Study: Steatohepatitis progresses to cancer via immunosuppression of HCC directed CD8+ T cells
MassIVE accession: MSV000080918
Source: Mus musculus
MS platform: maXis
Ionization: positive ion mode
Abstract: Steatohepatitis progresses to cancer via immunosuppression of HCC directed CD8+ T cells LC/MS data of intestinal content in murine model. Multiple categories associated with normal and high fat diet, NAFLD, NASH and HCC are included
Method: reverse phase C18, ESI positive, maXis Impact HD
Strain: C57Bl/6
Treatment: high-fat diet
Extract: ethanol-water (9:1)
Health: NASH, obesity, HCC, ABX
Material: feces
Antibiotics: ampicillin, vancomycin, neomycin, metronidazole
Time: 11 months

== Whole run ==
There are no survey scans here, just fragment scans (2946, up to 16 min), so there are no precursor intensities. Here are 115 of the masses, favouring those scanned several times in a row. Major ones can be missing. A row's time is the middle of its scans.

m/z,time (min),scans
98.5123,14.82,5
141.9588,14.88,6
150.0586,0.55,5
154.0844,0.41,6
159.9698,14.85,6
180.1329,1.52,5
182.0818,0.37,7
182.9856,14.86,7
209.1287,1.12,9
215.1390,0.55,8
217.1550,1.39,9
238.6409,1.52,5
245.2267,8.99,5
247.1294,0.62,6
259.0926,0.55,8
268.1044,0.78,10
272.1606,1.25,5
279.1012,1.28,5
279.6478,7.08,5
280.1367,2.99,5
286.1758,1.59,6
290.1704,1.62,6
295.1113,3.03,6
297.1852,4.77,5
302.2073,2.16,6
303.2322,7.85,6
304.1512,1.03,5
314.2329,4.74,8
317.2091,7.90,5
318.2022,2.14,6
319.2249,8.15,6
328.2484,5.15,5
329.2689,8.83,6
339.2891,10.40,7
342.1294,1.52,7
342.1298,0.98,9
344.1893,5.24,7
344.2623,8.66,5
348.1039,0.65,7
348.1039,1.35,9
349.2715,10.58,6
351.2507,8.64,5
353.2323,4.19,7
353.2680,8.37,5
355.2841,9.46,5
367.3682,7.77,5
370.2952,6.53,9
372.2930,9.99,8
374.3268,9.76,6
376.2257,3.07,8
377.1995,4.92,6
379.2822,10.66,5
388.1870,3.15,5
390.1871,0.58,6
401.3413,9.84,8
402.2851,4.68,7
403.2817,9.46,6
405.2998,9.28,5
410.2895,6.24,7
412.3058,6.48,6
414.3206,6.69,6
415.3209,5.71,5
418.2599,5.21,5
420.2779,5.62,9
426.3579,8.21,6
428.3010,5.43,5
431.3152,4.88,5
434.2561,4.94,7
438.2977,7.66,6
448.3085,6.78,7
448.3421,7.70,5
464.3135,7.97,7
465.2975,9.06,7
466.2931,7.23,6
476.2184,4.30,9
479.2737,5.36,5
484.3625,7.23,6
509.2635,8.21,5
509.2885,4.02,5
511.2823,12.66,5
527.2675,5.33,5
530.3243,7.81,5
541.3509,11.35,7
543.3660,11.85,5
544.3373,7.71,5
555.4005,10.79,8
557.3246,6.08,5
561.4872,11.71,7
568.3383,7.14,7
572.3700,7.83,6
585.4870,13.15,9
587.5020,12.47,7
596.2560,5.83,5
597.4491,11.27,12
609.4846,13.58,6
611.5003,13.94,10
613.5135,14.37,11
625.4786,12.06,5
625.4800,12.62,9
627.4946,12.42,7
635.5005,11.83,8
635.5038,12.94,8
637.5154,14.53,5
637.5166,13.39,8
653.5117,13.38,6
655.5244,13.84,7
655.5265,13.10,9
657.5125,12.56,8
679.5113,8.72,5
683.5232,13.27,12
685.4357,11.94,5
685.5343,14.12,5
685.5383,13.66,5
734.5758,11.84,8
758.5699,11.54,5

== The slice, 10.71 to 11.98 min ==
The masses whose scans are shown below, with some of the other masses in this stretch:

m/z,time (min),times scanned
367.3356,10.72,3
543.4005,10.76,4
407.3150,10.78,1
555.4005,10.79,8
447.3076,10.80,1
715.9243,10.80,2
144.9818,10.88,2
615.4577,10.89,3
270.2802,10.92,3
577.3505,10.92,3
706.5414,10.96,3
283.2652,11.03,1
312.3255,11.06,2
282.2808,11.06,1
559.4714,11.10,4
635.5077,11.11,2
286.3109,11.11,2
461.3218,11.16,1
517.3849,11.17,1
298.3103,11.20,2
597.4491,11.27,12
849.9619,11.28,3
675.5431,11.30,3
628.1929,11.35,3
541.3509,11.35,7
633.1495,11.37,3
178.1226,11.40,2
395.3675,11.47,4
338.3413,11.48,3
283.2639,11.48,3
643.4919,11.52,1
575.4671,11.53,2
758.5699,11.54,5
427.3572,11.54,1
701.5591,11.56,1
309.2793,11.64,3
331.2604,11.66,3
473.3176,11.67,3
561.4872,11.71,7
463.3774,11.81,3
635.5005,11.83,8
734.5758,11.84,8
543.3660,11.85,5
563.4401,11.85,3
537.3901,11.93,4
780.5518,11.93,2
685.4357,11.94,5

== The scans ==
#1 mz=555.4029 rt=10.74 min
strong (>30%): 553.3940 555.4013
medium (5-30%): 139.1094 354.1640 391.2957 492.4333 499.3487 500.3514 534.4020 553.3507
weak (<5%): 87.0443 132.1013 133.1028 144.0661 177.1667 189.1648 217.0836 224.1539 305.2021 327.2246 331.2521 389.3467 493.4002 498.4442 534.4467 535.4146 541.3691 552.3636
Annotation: Fragments with one fitting formula: 144.0661 C6H10NO3+, 87.0443 C4H7O2+.

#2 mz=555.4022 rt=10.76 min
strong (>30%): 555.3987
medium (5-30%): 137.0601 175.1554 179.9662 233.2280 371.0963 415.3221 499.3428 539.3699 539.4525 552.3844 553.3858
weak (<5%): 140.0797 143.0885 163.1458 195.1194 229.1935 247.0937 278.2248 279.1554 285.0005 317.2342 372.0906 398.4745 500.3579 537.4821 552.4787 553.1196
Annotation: Not annotated.

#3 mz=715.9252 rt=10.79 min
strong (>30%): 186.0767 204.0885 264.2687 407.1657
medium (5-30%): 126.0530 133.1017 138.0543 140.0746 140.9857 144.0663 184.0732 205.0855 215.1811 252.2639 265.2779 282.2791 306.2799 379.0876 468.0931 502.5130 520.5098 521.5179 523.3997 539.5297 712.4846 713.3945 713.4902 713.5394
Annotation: Fragments with one fitting formula: 144.0663 C6H10NO3+, 133.1017 C10H13+.

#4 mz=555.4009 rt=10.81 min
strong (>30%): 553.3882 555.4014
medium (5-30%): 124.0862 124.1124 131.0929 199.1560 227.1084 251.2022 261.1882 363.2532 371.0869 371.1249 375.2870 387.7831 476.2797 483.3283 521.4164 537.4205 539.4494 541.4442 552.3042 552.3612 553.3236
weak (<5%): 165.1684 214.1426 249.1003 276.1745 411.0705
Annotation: Fragments with one fitting formula: 124.1124 C8H14N+, 124.0862 C6H10N3+.

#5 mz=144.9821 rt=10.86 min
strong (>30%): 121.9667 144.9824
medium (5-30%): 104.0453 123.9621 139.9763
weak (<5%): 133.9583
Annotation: Reads as inorganic or metal-containing ion.

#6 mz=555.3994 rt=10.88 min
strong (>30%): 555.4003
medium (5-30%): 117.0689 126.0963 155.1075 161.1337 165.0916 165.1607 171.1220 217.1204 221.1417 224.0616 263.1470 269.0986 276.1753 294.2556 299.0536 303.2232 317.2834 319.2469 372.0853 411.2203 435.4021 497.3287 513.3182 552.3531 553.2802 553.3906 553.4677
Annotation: Fragments with one fitting formula: 165.0916 C10H13O2+, 155.1075 C9H15O2+.

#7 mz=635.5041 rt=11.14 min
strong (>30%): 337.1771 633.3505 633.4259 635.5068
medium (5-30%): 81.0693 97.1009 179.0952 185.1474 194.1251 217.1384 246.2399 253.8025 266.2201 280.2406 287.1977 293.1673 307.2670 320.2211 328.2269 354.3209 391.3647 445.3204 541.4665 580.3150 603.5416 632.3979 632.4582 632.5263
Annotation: Fragments with one fitting formula: 97.1009 C7H13+, 81.0693 C6H9+.

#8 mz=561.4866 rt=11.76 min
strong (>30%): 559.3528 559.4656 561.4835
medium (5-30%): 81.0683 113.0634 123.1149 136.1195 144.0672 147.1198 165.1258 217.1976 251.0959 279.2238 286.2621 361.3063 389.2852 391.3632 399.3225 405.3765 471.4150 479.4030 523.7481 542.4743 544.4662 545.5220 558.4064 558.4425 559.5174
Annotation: Unassigned.

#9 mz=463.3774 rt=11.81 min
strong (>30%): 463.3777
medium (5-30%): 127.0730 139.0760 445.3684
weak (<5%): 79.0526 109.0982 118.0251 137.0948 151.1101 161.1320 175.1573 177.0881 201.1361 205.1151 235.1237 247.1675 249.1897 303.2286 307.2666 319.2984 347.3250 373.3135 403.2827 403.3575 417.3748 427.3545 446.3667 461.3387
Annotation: Likely formula C29H50O4 ([M+H]+, ion C29H51O4+).
Peak formulas, by exact mass:
463.3777 C29H51O4+ (precursor)
445.3684 C29H49O3+ loss of H2O
427.3545 C29H47O2+ loss of 2 H2O
417.3748 C28H49O2+ loss of CH2O2
403.3575 C27H47O2+ loss of C2H4O2
319.2984 C22H39O+ loss of C7H12O3
161.1320 C12H17+
139.0760 C8H11O2+
Chance of each structure for C29H50O4 [M+H]+:
Alpha-Tocospiro A, CC(=O)C1(O)C(C)=C(C)C(=O)C12CCC(C)(CCCC(C)CCCC(C)CCCC(C)C)O2 (20%)
(3beta,22R,23R,24S)-3,22,23-Trihydroxystigmastan-6-one, CCC(C(C)C)C(O)C(O)C(C)C1CCC2C3CC(=O)C4CC(O)CCC4(C)C3CCC12C (9%)
CC1=C2CCC(C)(CCCC(C)CCCC(C)CCCC(C)C)OC23OC3(C)C(C)(O)C1=O (6%)
CC(=O)C12OC(C)(CCCC(C)CCCC(C)CCCC(C)C)CCC1(O)C(=O)C(C)=C2C (5%)
not listed (60%)

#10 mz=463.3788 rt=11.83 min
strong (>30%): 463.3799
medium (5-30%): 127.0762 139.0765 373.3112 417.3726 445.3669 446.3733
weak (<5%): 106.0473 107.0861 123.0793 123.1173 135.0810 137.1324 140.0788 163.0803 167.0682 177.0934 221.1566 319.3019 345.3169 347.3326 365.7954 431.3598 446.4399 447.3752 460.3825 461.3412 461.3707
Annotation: Ion formula probably C29H51O4+.
Peak formulas, by exact mass:
463.3799 C29H51O4+ (precursor)
445.3669 C29H49O3+ loss of H2O
417.3726 C28H49O2+ loss of CH2O2
373.3112 C25H41O2+ loss of C4H10O2
347.3326 C24H43O+ loss of C5H8O3
345.3169 C24H41O+ loss of C5H10O3
137.1324 C10H17+
135.0810 C9H11O+
127.0762 C7H11O2+
123.1173 C9H15+
107.0861 C8H11+
Chance of each structure for C29H50O4 [M+H]+:
Alpha-Tocospiro A, CC(=O)C1(O)C(C)=C(C)C(=O)C12CCC(C)(CCCC(C)CCCC(C)CCCC(C)C)O2 (20%)
CC(=O)C12OC(C)(CCCC(C)CCCC(C)CCCC(C)C)CCC1(O)C(=O)C(C)=C2C (5%)
CC1=C2CCC(C)(CCCC(C)CCCC(C)CCCC(C)C)OC23OC3(C)C(C)(O)C1=O (5%)
not listed (70%)

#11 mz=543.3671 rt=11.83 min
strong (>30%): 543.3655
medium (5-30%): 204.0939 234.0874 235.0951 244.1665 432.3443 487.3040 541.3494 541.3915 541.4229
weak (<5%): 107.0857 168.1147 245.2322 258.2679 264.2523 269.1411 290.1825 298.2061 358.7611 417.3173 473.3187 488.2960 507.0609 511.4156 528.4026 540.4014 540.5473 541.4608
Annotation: Ion formula probably C31H52NaO6+. This scan alone may not settle the call.

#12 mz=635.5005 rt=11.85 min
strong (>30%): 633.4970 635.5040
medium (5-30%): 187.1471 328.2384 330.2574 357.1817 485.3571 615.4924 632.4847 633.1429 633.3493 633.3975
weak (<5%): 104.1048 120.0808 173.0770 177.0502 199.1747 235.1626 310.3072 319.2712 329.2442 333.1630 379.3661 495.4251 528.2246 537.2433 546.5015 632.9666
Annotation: Losses from the precursor: HF to 615.4924. Fragments with one fitting formula: 120.0808 C8H10N+.

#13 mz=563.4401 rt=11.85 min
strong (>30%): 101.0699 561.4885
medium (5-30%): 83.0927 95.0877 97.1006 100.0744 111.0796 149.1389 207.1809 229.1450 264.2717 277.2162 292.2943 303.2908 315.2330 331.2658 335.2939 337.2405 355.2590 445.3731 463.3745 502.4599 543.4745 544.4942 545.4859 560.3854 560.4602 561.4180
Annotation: Fragments with one fitting formula: 149.1389 C5H17N4O+, 97.1006 C7H13+.

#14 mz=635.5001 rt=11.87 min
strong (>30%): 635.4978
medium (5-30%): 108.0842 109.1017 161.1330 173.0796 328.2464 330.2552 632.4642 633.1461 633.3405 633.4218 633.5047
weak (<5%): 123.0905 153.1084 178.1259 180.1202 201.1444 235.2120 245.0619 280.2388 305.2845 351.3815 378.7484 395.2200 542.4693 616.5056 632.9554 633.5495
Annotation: Fragments with one fitting formula: 161.1330 C12H17+, 109.1017 C8H13+.

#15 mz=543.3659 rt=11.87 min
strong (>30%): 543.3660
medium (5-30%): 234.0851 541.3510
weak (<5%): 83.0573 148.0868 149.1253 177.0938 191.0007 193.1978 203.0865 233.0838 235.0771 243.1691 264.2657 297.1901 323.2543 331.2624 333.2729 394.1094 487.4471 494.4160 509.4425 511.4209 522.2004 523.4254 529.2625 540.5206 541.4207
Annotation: Ion formula probably C31H52NaO6+. This scan alone may not settle the call.

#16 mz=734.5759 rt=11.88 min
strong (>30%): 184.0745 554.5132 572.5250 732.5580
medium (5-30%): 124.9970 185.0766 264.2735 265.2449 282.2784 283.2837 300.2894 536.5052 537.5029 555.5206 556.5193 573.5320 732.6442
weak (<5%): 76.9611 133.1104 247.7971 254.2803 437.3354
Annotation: Losses from the precursor: C6H10O5 to 572.5250, C6H12O6 to 554.5132.

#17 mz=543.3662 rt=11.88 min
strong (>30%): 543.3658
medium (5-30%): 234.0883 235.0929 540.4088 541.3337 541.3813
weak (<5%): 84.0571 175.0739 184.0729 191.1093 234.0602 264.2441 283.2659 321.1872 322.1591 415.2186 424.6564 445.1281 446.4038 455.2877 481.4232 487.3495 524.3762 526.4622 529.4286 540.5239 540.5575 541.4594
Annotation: Ion formula probably C31H52NaO6+. This scan alone may not settle the call.

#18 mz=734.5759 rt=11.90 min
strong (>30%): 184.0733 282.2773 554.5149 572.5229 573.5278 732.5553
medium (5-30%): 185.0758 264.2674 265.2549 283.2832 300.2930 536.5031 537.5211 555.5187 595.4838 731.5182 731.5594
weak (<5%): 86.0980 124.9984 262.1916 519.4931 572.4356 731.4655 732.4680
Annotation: Losses from the precursor: C6H10O5 to 572.5229, C6H12O6 to 554.5149.

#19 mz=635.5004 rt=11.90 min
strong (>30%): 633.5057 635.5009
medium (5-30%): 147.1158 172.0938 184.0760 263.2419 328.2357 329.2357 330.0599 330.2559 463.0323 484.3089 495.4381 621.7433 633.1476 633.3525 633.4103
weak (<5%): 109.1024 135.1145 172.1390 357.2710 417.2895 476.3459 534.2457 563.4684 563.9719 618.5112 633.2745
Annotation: Ion formula probably C40H68NaO4+.

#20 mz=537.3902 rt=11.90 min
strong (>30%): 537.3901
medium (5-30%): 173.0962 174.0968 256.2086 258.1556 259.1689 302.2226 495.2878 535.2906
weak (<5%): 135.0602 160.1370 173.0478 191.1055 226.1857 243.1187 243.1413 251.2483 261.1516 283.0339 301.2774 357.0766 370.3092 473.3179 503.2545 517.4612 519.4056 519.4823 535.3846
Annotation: Ion formula probably C33H54NaO4+. Another ion of the same compound would help confirm this.

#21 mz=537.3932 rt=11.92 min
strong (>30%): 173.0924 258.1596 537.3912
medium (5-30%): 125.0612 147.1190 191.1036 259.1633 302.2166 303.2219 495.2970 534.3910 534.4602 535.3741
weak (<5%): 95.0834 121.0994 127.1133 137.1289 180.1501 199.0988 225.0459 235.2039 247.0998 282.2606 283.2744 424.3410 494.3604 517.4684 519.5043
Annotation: Ion formula probably C33H54NaO4+. Another ion of the same compound would help confirm this.

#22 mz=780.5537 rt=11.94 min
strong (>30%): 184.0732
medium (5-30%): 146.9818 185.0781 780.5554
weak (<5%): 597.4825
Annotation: Ion formula probably C42H80NNaO8P+. Likely class: Glycerophospholipids.
Peak formulas, by exact mass:
780.5554 C42H80NNaO8P+ (precursor)
146.9818 C2H5NaO4P+

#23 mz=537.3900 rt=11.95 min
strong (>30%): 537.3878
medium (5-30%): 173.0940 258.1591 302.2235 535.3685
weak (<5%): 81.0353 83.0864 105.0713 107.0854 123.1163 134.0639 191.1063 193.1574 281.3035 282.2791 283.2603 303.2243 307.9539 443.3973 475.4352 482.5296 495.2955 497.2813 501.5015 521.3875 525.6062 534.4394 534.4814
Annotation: Ion formula probably C33H54NaO4+. Another ion of the same compound would help confirm this.
Peak formulas, by exact mass:
537.3878 C33H54NaO4+ (precursor)
302.2235 C20H30O2+•
258.1591 C15H23NaO2+•
191.1063 C12H15O2+
173.0940 C10H14NaO+
123.1163 C9H15+
107.0854 C8H11+
83.0864 C6H11+

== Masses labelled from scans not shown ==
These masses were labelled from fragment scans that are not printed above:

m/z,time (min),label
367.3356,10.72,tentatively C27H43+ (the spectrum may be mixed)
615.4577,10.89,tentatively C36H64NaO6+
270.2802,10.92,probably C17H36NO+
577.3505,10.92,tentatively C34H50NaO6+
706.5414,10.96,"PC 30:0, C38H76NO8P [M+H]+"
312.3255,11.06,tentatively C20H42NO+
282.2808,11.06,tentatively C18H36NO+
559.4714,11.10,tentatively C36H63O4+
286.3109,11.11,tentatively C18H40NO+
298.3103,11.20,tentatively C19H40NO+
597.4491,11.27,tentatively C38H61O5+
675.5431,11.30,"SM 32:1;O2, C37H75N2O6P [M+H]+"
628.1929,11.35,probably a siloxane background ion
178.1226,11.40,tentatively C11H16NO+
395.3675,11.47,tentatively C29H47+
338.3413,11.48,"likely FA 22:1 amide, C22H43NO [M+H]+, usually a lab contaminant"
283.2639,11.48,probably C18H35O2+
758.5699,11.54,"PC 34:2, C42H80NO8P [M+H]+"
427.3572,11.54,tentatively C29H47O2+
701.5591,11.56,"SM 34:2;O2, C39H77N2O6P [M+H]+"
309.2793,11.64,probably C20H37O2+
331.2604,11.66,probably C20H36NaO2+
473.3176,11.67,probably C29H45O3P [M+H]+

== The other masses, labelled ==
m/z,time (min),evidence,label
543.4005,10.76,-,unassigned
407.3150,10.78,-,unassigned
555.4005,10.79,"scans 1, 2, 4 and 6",unassigned
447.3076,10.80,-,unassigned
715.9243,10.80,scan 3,unassigned
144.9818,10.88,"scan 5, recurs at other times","probably an inorganic or metal-containing ion (perhaps background, or a peak's tail)"
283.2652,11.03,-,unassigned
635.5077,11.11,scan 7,unassigned
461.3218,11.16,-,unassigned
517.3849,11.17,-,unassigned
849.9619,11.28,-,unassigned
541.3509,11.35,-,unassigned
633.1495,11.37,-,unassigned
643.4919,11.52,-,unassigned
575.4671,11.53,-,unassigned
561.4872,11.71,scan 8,unassigned
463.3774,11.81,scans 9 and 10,probably C29H50O4 [M+H]+
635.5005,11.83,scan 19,tentatively C40H68NaO4+
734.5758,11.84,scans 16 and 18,unassigned
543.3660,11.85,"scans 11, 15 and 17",tentatively C31H52NaO6+
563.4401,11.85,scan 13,unassigned
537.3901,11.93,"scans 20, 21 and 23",tentatively C33H54NaO4+
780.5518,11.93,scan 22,tentatively C42H80NNaO8P+
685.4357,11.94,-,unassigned